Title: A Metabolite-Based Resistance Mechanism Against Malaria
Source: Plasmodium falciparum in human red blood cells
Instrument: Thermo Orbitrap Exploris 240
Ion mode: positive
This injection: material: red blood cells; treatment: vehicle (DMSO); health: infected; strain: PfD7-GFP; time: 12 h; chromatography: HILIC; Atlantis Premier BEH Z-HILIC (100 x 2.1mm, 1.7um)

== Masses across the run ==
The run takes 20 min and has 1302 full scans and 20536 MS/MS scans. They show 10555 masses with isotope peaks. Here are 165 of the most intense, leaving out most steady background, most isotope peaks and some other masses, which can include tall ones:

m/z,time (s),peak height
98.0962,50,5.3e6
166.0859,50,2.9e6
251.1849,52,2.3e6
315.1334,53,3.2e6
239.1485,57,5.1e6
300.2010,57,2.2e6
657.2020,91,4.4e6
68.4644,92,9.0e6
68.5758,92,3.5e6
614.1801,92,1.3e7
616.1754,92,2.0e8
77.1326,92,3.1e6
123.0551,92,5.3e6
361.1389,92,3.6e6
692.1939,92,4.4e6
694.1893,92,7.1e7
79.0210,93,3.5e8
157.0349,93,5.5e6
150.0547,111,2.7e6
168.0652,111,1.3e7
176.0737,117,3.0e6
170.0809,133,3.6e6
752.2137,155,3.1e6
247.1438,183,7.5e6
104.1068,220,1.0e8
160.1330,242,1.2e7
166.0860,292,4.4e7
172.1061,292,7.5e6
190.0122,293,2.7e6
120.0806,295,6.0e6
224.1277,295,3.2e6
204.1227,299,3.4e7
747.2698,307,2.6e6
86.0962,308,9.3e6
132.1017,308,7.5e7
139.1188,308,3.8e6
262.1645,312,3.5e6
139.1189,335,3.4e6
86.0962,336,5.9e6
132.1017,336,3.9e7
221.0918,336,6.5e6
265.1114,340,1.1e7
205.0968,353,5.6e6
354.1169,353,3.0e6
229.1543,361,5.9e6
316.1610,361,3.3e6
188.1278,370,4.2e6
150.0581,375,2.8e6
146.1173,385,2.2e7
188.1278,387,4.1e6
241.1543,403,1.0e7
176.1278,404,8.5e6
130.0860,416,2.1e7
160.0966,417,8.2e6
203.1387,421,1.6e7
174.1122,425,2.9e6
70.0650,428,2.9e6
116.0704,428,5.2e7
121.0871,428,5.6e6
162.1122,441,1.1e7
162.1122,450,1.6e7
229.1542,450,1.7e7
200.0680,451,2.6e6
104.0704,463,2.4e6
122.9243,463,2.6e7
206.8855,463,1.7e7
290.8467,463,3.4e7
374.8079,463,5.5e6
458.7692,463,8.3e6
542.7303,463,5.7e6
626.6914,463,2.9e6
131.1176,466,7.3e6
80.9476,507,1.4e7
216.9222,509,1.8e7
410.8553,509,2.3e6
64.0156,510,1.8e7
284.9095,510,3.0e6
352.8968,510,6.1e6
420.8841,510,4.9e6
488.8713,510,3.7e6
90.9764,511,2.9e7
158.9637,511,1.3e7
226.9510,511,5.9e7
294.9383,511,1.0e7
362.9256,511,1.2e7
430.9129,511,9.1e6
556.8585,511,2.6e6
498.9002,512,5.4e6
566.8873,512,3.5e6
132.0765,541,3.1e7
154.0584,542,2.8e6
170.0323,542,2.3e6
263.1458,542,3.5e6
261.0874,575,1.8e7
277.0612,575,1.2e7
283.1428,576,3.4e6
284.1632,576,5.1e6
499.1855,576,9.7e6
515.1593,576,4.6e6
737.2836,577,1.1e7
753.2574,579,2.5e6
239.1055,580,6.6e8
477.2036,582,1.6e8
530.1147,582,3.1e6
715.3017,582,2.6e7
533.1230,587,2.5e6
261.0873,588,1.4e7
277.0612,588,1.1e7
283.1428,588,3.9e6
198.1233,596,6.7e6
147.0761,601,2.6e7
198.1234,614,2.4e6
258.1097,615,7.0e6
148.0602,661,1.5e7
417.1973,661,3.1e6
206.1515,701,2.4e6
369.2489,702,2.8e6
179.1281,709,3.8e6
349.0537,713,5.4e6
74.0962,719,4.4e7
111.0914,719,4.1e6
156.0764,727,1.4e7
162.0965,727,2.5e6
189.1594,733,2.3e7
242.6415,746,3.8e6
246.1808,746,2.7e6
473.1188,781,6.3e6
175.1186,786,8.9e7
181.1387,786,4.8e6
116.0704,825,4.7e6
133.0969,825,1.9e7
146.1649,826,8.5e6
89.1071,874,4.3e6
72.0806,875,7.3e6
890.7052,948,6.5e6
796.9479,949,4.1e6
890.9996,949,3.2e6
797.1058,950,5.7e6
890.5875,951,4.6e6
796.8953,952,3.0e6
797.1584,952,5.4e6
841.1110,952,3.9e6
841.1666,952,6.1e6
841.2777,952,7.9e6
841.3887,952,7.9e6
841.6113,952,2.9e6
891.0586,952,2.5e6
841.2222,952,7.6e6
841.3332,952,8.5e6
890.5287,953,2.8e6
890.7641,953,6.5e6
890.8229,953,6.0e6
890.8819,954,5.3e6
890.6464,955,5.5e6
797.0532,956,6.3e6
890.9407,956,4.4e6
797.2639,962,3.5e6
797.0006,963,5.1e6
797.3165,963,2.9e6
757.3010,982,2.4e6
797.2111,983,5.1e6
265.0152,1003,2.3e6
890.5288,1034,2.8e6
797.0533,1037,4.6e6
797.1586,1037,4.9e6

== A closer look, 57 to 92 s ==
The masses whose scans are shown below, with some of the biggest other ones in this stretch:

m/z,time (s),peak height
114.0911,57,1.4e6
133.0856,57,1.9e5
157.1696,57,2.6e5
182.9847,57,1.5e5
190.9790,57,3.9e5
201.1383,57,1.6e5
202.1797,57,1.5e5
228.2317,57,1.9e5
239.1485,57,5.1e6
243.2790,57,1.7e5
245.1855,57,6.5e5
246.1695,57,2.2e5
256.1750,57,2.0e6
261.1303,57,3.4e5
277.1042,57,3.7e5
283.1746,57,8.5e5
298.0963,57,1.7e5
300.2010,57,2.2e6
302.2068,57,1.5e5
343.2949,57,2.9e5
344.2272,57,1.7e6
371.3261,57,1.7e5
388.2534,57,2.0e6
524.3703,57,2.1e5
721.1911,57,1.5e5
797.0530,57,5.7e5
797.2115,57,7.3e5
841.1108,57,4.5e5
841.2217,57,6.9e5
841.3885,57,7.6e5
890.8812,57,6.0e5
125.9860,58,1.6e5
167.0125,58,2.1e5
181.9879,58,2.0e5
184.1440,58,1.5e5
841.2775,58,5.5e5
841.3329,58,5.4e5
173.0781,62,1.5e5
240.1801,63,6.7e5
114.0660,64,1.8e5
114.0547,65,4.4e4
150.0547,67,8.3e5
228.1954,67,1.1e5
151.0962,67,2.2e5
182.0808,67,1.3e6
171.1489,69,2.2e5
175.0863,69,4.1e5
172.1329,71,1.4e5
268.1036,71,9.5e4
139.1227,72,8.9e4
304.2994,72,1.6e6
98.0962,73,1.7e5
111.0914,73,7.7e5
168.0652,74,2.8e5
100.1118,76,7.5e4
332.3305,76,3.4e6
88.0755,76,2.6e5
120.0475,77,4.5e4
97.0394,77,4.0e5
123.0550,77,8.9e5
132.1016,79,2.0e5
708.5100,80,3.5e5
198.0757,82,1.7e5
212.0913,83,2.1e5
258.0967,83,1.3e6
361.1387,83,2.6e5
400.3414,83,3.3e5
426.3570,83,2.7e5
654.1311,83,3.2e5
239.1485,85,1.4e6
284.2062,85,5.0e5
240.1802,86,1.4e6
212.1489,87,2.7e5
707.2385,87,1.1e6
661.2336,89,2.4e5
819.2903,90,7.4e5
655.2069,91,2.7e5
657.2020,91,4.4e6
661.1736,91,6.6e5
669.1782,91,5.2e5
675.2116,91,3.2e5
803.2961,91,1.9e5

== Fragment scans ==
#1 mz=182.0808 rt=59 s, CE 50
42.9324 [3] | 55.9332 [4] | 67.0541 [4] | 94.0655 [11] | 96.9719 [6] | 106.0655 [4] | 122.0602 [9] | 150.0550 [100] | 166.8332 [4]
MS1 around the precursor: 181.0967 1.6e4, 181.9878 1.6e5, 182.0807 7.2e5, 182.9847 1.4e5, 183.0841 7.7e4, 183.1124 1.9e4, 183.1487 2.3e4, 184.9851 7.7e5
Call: Ion C9H12NO3+, likely [M+H]+ of C9H11NO3; structure open.
Ranked candidates for C9H11NO3 [M+H]+:
  3-hydroxy-5-(methoxymethyl)-2-methylpyridine-4-carbaldehyde, COCc1cnc(C)c(O)c1C=O 0.13
  1-methoxy-6-methyl-1,3-dihydrofuro[3,4-c]pyridin-7-ol, COC1OCc2cnc(C)c(O)c21 0.07
  something else 0.80
Peaks:
  67.0541 C5H7+
  94.0655 C6H8N+ loss of C3H4O3
  122.0602 C7H8NO+ loss of C2H4O2
  150.0550 C8H8NO2+ loss of CH4O

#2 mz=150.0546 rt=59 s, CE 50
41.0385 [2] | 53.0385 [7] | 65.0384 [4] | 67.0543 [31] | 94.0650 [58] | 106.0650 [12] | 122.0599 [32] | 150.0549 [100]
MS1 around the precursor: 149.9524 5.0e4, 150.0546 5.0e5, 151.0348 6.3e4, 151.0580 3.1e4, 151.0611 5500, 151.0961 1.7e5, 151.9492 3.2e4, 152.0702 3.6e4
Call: Elutes with scan 1, which has this ion among its fragments, so it may be a piece formed before the scan. Without that clue: The ion is C8H8NO2+. Likely class: Pyridines and derivatives.
Peaks:
  53.0385 C4H5+ loss of C4H3NO2
  65.0384 C5H5+ loss of C3H3NO2
  67.0543 C5H7+ loss of C3HNO2
  94.0650 C6H8N+ loss of C2O2
  106.0650 C7H8N+ loss of CO2
  122.0599 C7H8NO+ loss of CO
  150.0549 C8H8NO2+ (precursor)

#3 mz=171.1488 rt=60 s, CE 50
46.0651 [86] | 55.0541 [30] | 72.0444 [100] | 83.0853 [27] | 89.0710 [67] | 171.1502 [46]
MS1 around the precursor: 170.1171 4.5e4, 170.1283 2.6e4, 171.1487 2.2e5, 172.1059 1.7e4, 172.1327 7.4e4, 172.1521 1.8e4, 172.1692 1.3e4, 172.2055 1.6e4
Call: C9H18N2O, seen as [M+H]+; assigned to 3-Cyclohexyl-1,1-dimethylurea, CN(C)C(=O)NC1CCCCC1. Likely class: Organic carbonic acids and derivatives.
Ranked candidates for C9H18N2O [M+H]+:
  3-Cyclohexyl-1,1-dimethylurea, CN(C)C(=O)NC1CCCCC1 0.92
  something else 0.08
Peaks:
  46.0651 C2H8N+
  55.0541 C4H7+
  72.0444 C3H6NO+ loss of C6H13N
  83.0853 C6H11+ from *C1CCCCC1
  89.0710 C3H9N2O+ loss of C6H10
  171.1502 C9H19N2O+ (precursor)

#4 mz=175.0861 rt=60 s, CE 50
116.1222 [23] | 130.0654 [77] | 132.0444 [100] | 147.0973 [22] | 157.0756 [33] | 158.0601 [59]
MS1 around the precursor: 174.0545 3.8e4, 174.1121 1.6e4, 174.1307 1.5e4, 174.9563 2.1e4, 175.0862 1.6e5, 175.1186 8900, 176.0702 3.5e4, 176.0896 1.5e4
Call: The ion is C10H11N2O+.
Peaks:
  130.0654 C9H8N+ loss of CH3NO
  132.0444 C8H6NO+ loss of C2H5N
  157.0756 C10H9N2+ loss of H2O
  158.0601 C10H8NO+ loss of NH3

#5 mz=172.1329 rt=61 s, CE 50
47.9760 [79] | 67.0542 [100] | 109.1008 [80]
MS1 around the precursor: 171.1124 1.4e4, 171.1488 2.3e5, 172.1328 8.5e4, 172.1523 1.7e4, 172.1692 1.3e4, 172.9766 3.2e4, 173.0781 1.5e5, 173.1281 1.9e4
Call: The ion is C9H18NO2+.
Peaks:
  67.0542 C5H7+
  109.1008 C8H13+ loss of CH5NO2

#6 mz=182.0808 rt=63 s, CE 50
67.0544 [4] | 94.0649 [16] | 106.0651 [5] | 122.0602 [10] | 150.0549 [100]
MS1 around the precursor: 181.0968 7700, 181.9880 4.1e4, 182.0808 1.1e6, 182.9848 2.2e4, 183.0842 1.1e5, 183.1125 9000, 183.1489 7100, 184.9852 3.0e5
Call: Ion C9H12NO3+, likely [M+H]+ of C9H11NO3; structure open.
Ranked candidates for C9H11NO3 [M+H]+:
  3-hydroxy-5-(methoxymethyl)-2-methylpyridine-4-carbaldehyde, COCc1cnc(C)c(O)c1C=O 0.13
  1-methoxy-6-methyl-1,3-dihydrofuro[3,4-c]pyridin-7-ol, COC1OCc2cnc(C)c(O)c21 0.07
  something else 0.80
Peaks:
  67.0544 C5H7+
  94.0649 C6H8N+ loss of C3H4O3
  106.0651 C7H8N+ loss of C2H4O3
  122.0602 C7H8NO+ loss of C2H4O2
  150.0549 C8H8NO2+ loss of CH4O

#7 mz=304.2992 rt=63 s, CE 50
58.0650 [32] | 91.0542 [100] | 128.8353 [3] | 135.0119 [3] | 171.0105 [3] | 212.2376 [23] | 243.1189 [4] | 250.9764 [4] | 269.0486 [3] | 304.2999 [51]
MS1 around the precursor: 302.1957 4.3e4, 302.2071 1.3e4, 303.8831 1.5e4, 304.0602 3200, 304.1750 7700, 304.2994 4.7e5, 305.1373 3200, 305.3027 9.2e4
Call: The ion is C21H38N+. Likely class: Benzene and substituted derivatives.
Peaks:
  58.0650 C3H8N+
  91.0542 C7H7+
  212.2376 C14H30N+ loss of C7H8
  304.2999 C21H38N+ (precursor)

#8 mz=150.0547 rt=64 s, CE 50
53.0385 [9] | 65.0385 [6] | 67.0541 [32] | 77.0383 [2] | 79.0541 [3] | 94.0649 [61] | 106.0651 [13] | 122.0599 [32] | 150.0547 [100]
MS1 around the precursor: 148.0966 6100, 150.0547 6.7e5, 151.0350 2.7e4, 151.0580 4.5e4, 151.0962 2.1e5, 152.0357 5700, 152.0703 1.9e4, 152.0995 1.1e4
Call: Comes out with scan 1, which has this ion among its fragments, so it may be a piece broken off in the ion source. Without that clue: The ion is C8H8NO2+. Likely class: Pyridines and derivatives.
Peaks:
  53.0385 C4H5+ loss of C4H3NO2
  65.0385 C5H5+ loss of C3H3NO2
  67.0541 C5H7+ loss of C3HNO2
  79.0541 C6H7+ loss of C2HNO2
  94.0649 C6H8N+ loss of C2O2
  106.0651 C7H8N+ loss of CO2
  122.0599 C7H8NO+ loss of CO
  150.0547 C8H8NO2+ (precursor)

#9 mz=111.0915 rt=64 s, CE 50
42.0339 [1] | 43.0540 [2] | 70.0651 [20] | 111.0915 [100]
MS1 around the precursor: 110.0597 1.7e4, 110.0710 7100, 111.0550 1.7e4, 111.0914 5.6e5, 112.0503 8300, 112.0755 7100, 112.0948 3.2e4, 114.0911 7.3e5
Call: The ion is C6H11N2+.
Peaks:
  42.0339 C2H4N+ loss of C4H7N
  43.0540 C3H7+ loss of C3H4N2
  70.0651 C4H8N+ loss of C2H3N
  111.0915 C6H11N2+ (precursor)

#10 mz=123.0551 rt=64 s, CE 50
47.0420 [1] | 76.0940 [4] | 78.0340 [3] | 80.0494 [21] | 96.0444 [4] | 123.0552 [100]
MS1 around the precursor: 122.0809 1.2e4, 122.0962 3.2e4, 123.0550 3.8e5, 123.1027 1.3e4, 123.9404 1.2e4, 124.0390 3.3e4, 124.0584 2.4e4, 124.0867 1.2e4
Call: Ion C6H7N2O+, likely [M+H]+ of C6H6N2O; structure open.
Ranked candidates for C6H6N2O [M+H]+:
  Nicotinamide, NC(=O)c1cccnc1 0.48
  Isonicotinamide, NC(=O)c1ccncc1 0.13
  something else 0.39
Peaks:
  78.0340 C5H4N+ loss of CH3NO
  80.0494 C5H6N+ loss of HNCO
  96.0444 C5H6NO+ loss of HCN
  123.0552 C6H7N2O+ (precursor)

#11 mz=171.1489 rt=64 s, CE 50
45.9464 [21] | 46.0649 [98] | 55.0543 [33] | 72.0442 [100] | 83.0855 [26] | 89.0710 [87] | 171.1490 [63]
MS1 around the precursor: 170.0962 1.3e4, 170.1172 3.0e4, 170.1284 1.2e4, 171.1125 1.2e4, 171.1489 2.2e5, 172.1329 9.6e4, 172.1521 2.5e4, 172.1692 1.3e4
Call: C9H18N2O, seen as [M+H]+; assigned to 3-Cyclohexyl-1,1-dimethylurea, CN(C)C(=O)NC1CCCCC1. Likely class: Organic carbonic acids and derivatives.
Ranked candidates for C9H18N2O [M+H]+:
  3-Cyclohexyl-1,1-dimethylurea, CN(C)C(=O)NC1CCCCC1 0.92
  something else 0.08
Peaks:
  46.0649 C2H8N+
  55.0543 C4H7+
  72.0442 C3H6NO+ loss of C6H13N
  83.0855 C6H11+ from *C1CCCCC1
  89.0710 C3H9N2O+ loss of C6H10
  171.1490 C9H19N2O+ (precursor)

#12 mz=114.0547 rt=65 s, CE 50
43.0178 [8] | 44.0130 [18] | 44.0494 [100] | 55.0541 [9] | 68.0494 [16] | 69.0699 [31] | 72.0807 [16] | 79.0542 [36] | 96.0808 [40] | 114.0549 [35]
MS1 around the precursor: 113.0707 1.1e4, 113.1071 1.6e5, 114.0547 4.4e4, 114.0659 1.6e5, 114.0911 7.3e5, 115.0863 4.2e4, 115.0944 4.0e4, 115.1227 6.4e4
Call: Tentative composition C5H8NO2+. This ion alone may not settle the call. The spectrum may be mixed.
Peaks:
  43.0178 C2H3O+ loss of C3H5NO
  44.0130 CH2NO+ loss of C4H6O
  44.0494 C2H6N+ loss of C3H2O2
  55.0541 C4H7+ loss of CHNO2
  68.0494 C4H6N+ loss of CH2O2
  114.0549 C5H8NO2+ (precursor)

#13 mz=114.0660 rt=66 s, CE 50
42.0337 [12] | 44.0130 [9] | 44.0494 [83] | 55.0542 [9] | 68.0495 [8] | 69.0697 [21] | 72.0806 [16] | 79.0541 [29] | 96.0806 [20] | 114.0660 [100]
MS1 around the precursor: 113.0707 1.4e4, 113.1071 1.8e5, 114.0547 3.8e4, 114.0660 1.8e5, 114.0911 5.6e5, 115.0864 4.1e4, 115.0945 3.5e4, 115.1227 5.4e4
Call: Ion C4H8N3O+, likely [M+H]+ of C4H7N3O; structure open.
Ranked candidates for C4H7N3O [M+H]+:
  Creatinine, CN1CC(=O)NC1=N 0.49
  something else 0.51
Peaks:
  42.0337 C2H4N+ loss of C2H4N2O
  44.0130 CH2NO+ loss of C3H6N2
  44.0494 C2H6N+ loss of C2H2N2O
  114.0660 C4H8N3O+ (precursor)

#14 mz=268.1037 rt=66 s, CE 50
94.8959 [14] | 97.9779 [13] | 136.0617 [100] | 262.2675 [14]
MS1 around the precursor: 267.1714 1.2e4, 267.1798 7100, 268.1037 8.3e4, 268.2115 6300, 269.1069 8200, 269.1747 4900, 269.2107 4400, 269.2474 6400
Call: The ion is C10H14N5O4+.
Ranked candidates for C10H13N5O4 [M+H]+:
  2-(hydroxymethyl)-5-(2-imino-1H-purin-9-yl)oxolane-3,4-diol, N=c1nc2c(c[nH]1)ncn2C1OC(CO)C(O)C1O 0.15
  Adenosine, Nc1ncnc2c1ncn2C1OC(CO)C(O)C1O 0.06
  2-(6-aminopurin-9-yl)oxane-3,4,5-triol, Nc1ncnc2c1ncn2C1OCC(O)C(O)C1O 0.04
  something else 0.75
Peaks:
  136.0617 C5H6N5+

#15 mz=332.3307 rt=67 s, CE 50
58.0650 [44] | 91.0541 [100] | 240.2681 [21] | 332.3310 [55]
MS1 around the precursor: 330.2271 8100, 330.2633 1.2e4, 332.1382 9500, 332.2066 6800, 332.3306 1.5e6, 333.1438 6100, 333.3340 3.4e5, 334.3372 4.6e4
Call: The ion is C23H42N+. Likely class: Benzene and substituted derivatives.
Peaks:
  58.0650 C3H8N+
  91.0541 C7H7+
  240.2681 C16H34N+ loss of C7H8
  332.3310 C23H42N+ (precursor)

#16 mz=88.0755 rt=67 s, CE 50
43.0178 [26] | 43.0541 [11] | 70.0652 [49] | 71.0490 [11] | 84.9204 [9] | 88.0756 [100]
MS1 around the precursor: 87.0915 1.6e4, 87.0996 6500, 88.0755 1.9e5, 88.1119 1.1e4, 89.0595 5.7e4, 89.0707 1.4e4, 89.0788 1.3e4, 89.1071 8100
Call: The ion is C4H10NO+.
Peaks:
  43.0178 C2H3O+ loss of C2H7N
  43.0541 C3H7+ loss of CH3NO
  70.0652 C4H8N+ loss of H2O
  71.0490 C4H7O+ loss of NH3
  88.0756 C4H10NO+ (precursor)

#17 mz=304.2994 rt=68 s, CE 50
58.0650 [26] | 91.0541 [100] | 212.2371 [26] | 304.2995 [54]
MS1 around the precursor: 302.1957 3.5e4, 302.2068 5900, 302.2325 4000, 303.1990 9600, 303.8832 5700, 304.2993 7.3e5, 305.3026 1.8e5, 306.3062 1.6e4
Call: The ion is C21H38N+. Likely class: Benzene and substituted derivatives.
Peaks:
  58.0650 C3H8N+
  91.0541 C7H7+
  212.2371 C14H30N+ loss of C7H8
  304.2995 C21H38N+ (precursor)

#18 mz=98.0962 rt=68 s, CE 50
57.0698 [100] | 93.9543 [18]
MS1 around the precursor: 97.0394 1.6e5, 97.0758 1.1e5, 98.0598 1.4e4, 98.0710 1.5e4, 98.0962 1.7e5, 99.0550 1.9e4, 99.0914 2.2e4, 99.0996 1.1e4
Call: The ion is C6H12N+.
Peaks:
  57.0698 C4H9+ loss of C2H3N

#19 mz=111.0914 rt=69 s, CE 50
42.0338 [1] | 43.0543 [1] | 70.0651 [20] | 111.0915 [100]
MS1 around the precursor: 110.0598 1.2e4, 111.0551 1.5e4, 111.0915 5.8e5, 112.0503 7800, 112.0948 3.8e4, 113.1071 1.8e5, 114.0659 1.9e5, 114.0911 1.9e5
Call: The ion is C6H11N2+.
Peaks:
  42.0338 C2H4N+ loss of C4H7N
  43.0543 C3H7+ loss of C3H4N2
  70.0651 C4H8N+ loss of C2H3N
  111.0915 C6H11N2+ (precursor)

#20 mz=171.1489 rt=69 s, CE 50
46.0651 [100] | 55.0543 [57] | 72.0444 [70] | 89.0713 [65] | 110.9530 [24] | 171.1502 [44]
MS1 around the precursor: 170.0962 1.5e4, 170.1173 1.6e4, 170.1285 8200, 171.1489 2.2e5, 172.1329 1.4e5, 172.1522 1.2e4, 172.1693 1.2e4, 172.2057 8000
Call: Ion C9H19N2O+, likely [M+H]+ of C9H18N2O; structure open. Likely class: Organic carbonic acids and derivatives.
Ranked candidates for C9H18N2O [M+H]+:
  3-Cyclohexyl-1,1-dimethylurea, CN(C)C(=O)NC1CCCCC1 0.19
  something else 0.81
Peaks:
  46.0651 C2H8N+
  55.0543 C4H7+
  72.0444 C3H6NO+ loss of C6H13N
  89.0713 C3H9N2O+ loss of C6H10
  171.1502 C9H19N2O+ (precursor)

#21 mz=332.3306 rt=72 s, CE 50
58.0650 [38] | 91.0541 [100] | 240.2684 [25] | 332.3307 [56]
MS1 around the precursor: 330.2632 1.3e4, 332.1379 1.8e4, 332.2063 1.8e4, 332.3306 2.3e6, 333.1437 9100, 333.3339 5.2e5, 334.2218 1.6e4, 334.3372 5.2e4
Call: [M]+ of C23H42N: Benzyl-dimethyl-tetradecylammonium, CCCCCCCCCCCCCC[N+](C)(C)Cc1ccccc1, or an isomer much like it. Likely class: Benzene and substituted derivatives.
Peaks:
  58.0650 C3H8N+
  91.0541 C7H7+
  240.2684 C16H34N+ loss of C7H8
  332.3307 C23H42N+ (precursor)

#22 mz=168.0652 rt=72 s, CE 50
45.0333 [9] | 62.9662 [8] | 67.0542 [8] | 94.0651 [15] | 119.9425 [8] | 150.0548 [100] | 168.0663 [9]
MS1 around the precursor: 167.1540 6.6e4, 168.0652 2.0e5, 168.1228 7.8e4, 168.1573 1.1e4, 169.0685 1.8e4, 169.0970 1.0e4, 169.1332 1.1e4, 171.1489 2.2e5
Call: Ion C8H10NO3+, likely [M+H]+ of C8H9NO3; structure open. Likely class: Pyridines and derivatives.
Ranked candidates for C8H9NO3 [M+H]+:
  Pyridoxal, Cc1ncc(CO)c(C=O)c1O 0.15
  something else 0.85
Peaks:
  45.0333 C2H5O+
  67.0542 C5H7+
  94.0651 C6H8N+ loss of C2H2O3
  150.0548 C8H8NO2+ loss of H2O
  168.0663 C8H10NO3+ (precursor)

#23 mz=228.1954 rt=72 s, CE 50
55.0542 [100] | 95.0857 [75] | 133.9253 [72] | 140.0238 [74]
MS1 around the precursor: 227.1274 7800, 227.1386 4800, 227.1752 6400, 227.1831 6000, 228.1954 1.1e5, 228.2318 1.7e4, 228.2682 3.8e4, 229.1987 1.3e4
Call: The ion is C13H26NO2+.
Peaks:
  55.0542 C4H7+
  95.0857 C7H11+

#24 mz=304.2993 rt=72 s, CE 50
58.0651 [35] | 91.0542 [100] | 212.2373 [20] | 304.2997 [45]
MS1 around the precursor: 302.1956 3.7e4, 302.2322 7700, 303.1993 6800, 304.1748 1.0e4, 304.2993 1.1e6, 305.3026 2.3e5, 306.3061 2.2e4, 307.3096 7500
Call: [M]+ of C21H38N: Benzododecinium, CCCCCCCCCCCC[N+](C)(C)Cc1ccccc1, or an isomer much like it. Likely class: Benzene and substituted derivatives.
Peaks:
  58.0651 C3H8N+
  91.0542 C7H7+
  212.2373 C14H30N+ loss of C7H8
  304.2997 C21H38N+ (precursor)

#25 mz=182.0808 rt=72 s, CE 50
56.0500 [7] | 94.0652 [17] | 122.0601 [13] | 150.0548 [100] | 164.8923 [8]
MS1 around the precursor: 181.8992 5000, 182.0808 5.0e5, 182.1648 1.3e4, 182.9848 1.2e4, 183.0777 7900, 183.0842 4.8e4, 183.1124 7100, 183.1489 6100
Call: Ion C9H12NO3+, likely [M+H]+ of C9H11NO3; structure open.
Ranked candidates for C9H11NO3 [M+H]+:
  3-hydroxy-5-(methoxymethyl)-2-methylpyridine-4-carbaldehyde, COCc1cnc(C)c(O)c1C=O 0.13
  1-methoxy-6-methyl-1,3-dihydrofuro[3,4-c]pyridin-7-ol, COC1OCc2cnc(C)c(O)c21 0.07
  something else 0.80
Peaks:
  56.0500 C3H6N+
  94.0652 C6H8N+ loss of C3H4O3
  122.0601 C7H8NO+ loss of C2H4O2
  150.0548 C8H8NO2+ loss of CH4O

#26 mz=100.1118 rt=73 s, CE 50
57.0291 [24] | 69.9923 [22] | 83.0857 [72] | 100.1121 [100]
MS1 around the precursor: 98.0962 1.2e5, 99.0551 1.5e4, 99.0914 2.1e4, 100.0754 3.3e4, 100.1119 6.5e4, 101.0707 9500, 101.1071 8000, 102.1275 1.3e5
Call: The ion is C6H14N+.
Peaks:
  83.0857 C6H11+ loss of NH3
  100.1121 C6H14N+ (precursor)

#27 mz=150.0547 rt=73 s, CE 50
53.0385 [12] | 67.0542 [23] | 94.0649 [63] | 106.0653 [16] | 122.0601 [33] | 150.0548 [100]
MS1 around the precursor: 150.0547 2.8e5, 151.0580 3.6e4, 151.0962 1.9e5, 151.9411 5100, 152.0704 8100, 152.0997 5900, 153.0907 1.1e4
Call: This mass peaks at the same time as that of scan 1, whose fragments include this mass, so it may be a piece broken off in the ion source. Going by this scan only: The ion is C8H8NO2+. Likely class: Pyridines and derivatives.
Peaks:
  53.0385 C4H5+ loss of C4H3NO2
  67.0542 C5H7+ loss of C3HNO2
  94.0649 C6H8N+ loss of C2O2
  106.0653 C7H8N+ loss of CO2
  122.0601 C7H8NO+ loss of CO
  150.0548 C8H8NO2+ (precursor)

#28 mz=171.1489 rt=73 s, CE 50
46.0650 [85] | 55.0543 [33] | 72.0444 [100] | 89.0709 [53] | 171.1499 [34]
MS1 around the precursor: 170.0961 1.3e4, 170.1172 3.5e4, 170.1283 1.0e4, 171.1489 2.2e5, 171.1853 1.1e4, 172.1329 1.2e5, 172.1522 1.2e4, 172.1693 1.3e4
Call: C9H18N2O, seen as [M+H]+; assigned to 3-Cyclohexyl-1,1-dimethylurea, CN(C)C(=O)NC1CCCCC1. Likely class: Organic carbonic acids and derivatives.
Ranked candidates for C9H18N2O [M+H]+:
  3-Cyclohexyl-1,1-dimethylurea, CN(C)C(=O)NC1CCCCC1 0.92
  something else 0.08
Peaks:
  46.0650 C2H8N+
  55.0543 C4H7+
  72.0444 C3H6NO+ loss of C6H13N
  89.0709 C3H9N2O+ loss of C6H10
  171.1499 C9H19N2O+ (precursor)

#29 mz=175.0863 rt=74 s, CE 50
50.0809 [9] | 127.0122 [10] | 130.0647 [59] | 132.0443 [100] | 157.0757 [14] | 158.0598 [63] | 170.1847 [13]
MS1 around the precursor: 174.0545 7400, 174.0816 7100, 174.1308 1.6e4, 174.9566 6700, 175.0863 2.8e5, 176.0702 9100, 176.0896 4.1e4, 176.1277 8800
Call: The ion is C10H11N2O+.
Peaks:
  130.0647 C9H8N+ loss of CH3NO
  132.0443 C8H6NO+ loss of C2H5N
  157.0757 C10H9N2+ loss of H2O
  158.0598 C10H8NO+ loss of NH3

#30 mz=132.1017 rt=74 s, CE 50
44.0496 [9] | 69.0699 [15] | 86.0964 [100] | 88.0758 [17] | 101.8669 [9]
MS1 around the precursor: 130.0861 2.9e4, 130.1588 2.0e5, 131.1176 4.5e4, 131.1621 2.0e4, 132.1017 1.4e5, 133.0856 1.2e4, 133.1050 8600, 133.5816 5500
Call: Ion C6H14NO2+, likely [M+H]+ of C6H13NO2; structure open. Likely class: Carboxylic acids and derivatives.
Peaks:
  44.0496 C2H6N+ loss of C4H8O2
  69.0699 C5H9+ loss of CH5NO2
  86.0964 C5H12N+ loss of CH2O2
  88.0758 C4H10NO+ loss of C2H4O

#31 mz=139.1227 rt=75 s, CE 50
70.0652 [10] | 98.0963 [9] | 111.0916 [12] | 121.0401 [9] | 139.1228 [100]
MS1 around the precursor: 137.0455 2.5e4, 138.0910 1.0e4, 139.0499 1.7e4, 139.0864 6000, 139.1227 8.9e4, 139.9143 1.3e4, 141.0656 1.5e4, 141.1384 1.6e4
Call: The ion is C8H15N2+.
Peaks:
  70.0652 C4H8N+ loss of C4H7N
  98.0963 C6H12N+ loss of C2H3N
  111.0916 C6H11N2+ loss of C2H4
  139.1228 C8H15N2+ (precursor)

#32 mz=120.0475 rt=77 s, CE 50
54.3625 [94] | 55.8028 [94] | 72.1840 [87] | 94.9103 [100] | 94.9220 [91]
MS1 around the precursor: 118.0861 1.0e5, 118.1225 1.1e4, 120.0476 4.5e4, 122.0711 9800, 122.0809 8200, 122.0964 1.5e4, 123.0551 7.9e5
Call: Tentative composition C4H10NOS+. This ion alone may not settle the call. Some main peaks are unassigned, so the spectrum may be mixed.

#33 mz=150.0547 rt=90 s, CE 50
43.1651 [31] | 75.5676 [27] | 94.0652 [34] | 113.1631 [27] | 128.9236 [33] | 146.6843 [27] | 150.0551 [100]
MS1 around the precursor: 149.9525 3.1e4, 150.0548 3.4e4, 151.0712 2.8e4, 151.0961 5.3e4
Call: This mass peaks at the same time as that of scan 1, which has this ion among its fragments, so it may be a piece formed before the scan. From this scan alone: The ion is C8H8NO2+. A better scan would help confirm this. Some main peaks are unassigned, so the spectrum may be mixed.

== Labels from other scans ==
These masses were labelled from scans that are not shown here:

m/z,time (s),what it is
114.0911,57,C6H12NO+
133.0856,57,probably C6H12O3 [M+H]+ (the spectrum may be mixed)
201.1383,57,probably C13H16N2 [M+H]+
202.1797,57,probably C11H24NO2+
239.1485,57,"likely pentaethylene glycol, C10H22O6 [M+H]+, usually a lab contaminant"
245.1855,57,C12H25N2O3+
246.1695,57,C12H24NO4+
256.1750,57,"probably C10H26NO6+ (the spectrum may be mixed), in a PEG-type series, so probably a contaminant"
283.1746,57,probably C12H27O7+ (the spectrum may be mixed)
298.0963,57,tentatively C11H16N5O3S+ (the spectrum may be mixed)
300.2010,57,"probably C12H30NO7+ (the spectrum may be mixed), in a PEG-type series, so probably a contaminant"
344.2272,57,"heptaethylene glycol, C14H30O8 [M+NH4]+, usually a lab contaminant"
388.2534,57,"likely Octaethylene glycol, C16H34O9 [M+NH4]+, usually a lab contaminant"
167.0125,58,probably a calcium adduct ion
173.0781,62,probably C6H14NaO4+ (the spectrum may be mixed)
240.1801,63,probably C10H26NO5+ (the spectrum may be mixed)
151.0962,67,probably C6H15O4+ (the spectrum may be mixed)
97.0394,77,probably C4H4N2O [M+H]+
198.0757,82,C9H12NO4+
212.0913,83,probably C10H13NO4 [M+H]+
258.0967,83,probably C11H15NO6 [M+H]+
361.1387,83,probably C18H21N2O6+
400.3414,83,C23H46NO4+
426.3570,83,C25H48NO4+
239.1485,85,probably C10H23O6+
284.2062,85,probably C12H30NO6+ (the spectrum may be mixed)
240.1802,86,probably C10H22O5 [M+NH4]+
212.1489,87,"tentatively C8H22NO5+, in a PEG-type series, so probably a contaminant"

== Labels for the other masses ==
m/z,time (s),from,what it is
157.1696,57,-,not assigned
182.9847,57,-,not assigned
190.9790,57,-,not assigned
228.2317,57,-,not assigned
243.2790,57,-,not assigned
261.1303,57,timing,"probably [M+Na]+ of the molecule that gives 239.1485 (likely pentaethylene glycol), usually a lab contaminant"
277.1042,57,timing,"probably [M+K]+ of the molecule that gives 239.1485 (likely pentaethylene glycol), usually a lab contaminant"
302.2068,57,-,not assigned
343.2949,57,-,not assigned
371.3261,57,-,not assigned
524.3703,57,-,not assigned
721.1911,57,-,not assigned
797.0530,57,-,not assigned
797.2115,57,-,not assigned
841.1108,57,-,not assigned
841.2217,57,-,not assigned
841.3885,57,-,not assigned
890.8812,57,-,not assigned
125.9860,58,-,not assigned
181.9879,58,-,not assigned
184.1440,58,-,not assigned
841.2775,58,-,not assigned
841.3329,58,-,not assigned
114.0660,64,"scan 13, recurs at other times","probably C4H7N3O [M+H]+ (perhaps background, or a peak's tail)"
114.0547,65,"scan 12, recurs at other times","tentatively C5H8NO2+ (the spectrum may be mixed) (perhaps background, or a peak's tail)"
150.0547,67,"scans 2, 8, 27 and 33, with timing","C8H8NO2+, probably an in-source fragment of the molecule that gives 182.0808 (C9H11NO3)"
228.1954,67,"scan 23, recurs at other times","C13H26NO2+ (perhaps background, or a peak's tail)"
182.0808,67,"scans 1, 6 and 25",probably C9H11NO3 [M+H]+
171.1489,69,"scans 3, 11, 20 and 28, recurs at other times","3-Cyclohexyl-1,1-dimethylurea, C9H18N2O [M+H]+ (perhaps background, or a peak's tail)"
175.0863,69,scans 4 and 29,C10H11N2O+
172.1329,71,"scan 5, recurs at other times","C9H18NO2+ (perhaps background, or a peak's tail)"
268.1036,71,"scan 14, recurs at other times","C10H14N5O4+ (perhaps background, or a peak's tail)"
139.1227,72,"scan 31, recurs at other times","C8H15N2+ (perhaps background, or a peak's tail)"
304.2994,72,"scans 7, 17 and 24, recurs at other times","Benzododecinium or an isomer, C21H38N [M]+, usually a lab contaminant (perhaps background, or a peak's tail)"
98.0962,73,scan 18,C6H12N+
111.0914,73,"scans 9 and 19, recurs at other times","C6H11N2+ (perhaps background, or a peak's tail)"
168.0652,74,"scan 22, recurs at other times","probably C8H9NO3 [M+H]+ (perhaps background, or a peak's tail)"
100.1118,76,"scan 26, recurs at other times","C6H14N+ (perhaps background, or a peak's tail)"
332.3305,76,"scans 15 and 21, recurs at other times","Benzyl-dimethyl-tetradecylammonium or an isomer, C23H42N [M]+, usually a lab contaminant (perhaps background, or a peak's tail)"
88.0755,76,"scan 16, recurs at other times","C4H10NO+ (perhaps background, or a peak's tail)"
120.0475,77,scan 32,tentatively C4H10NOS+ (the spectrum may be mixed)
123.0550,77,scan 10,probably C6H6N2O [M+H]+
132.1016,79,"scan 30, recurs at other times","probably C6H13NO2 [M+H]+ (perhaps background, or a peak's tail)"
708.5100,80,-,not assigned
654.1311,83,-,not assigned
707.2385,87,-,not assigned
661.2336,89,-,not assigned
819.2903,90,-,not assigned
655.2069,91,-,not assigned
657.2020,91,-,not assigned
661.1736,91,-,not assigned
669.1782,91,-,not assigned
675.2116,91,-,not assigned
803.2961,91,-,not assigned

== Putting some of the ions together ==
- At 57 s, 3 masses probably come from one molecule, likely pentaethylene glycol (C10H22O6), usually a lab contaminant: 239.1485 [M+H]+, 261.1303 [M+Na]+ and 277.1042 [M+K]+.
- At 67 s, 2 masses probably come from one molecule, C9H11NO3: 182.0808 [M+H]+ and 150.0547 fragment.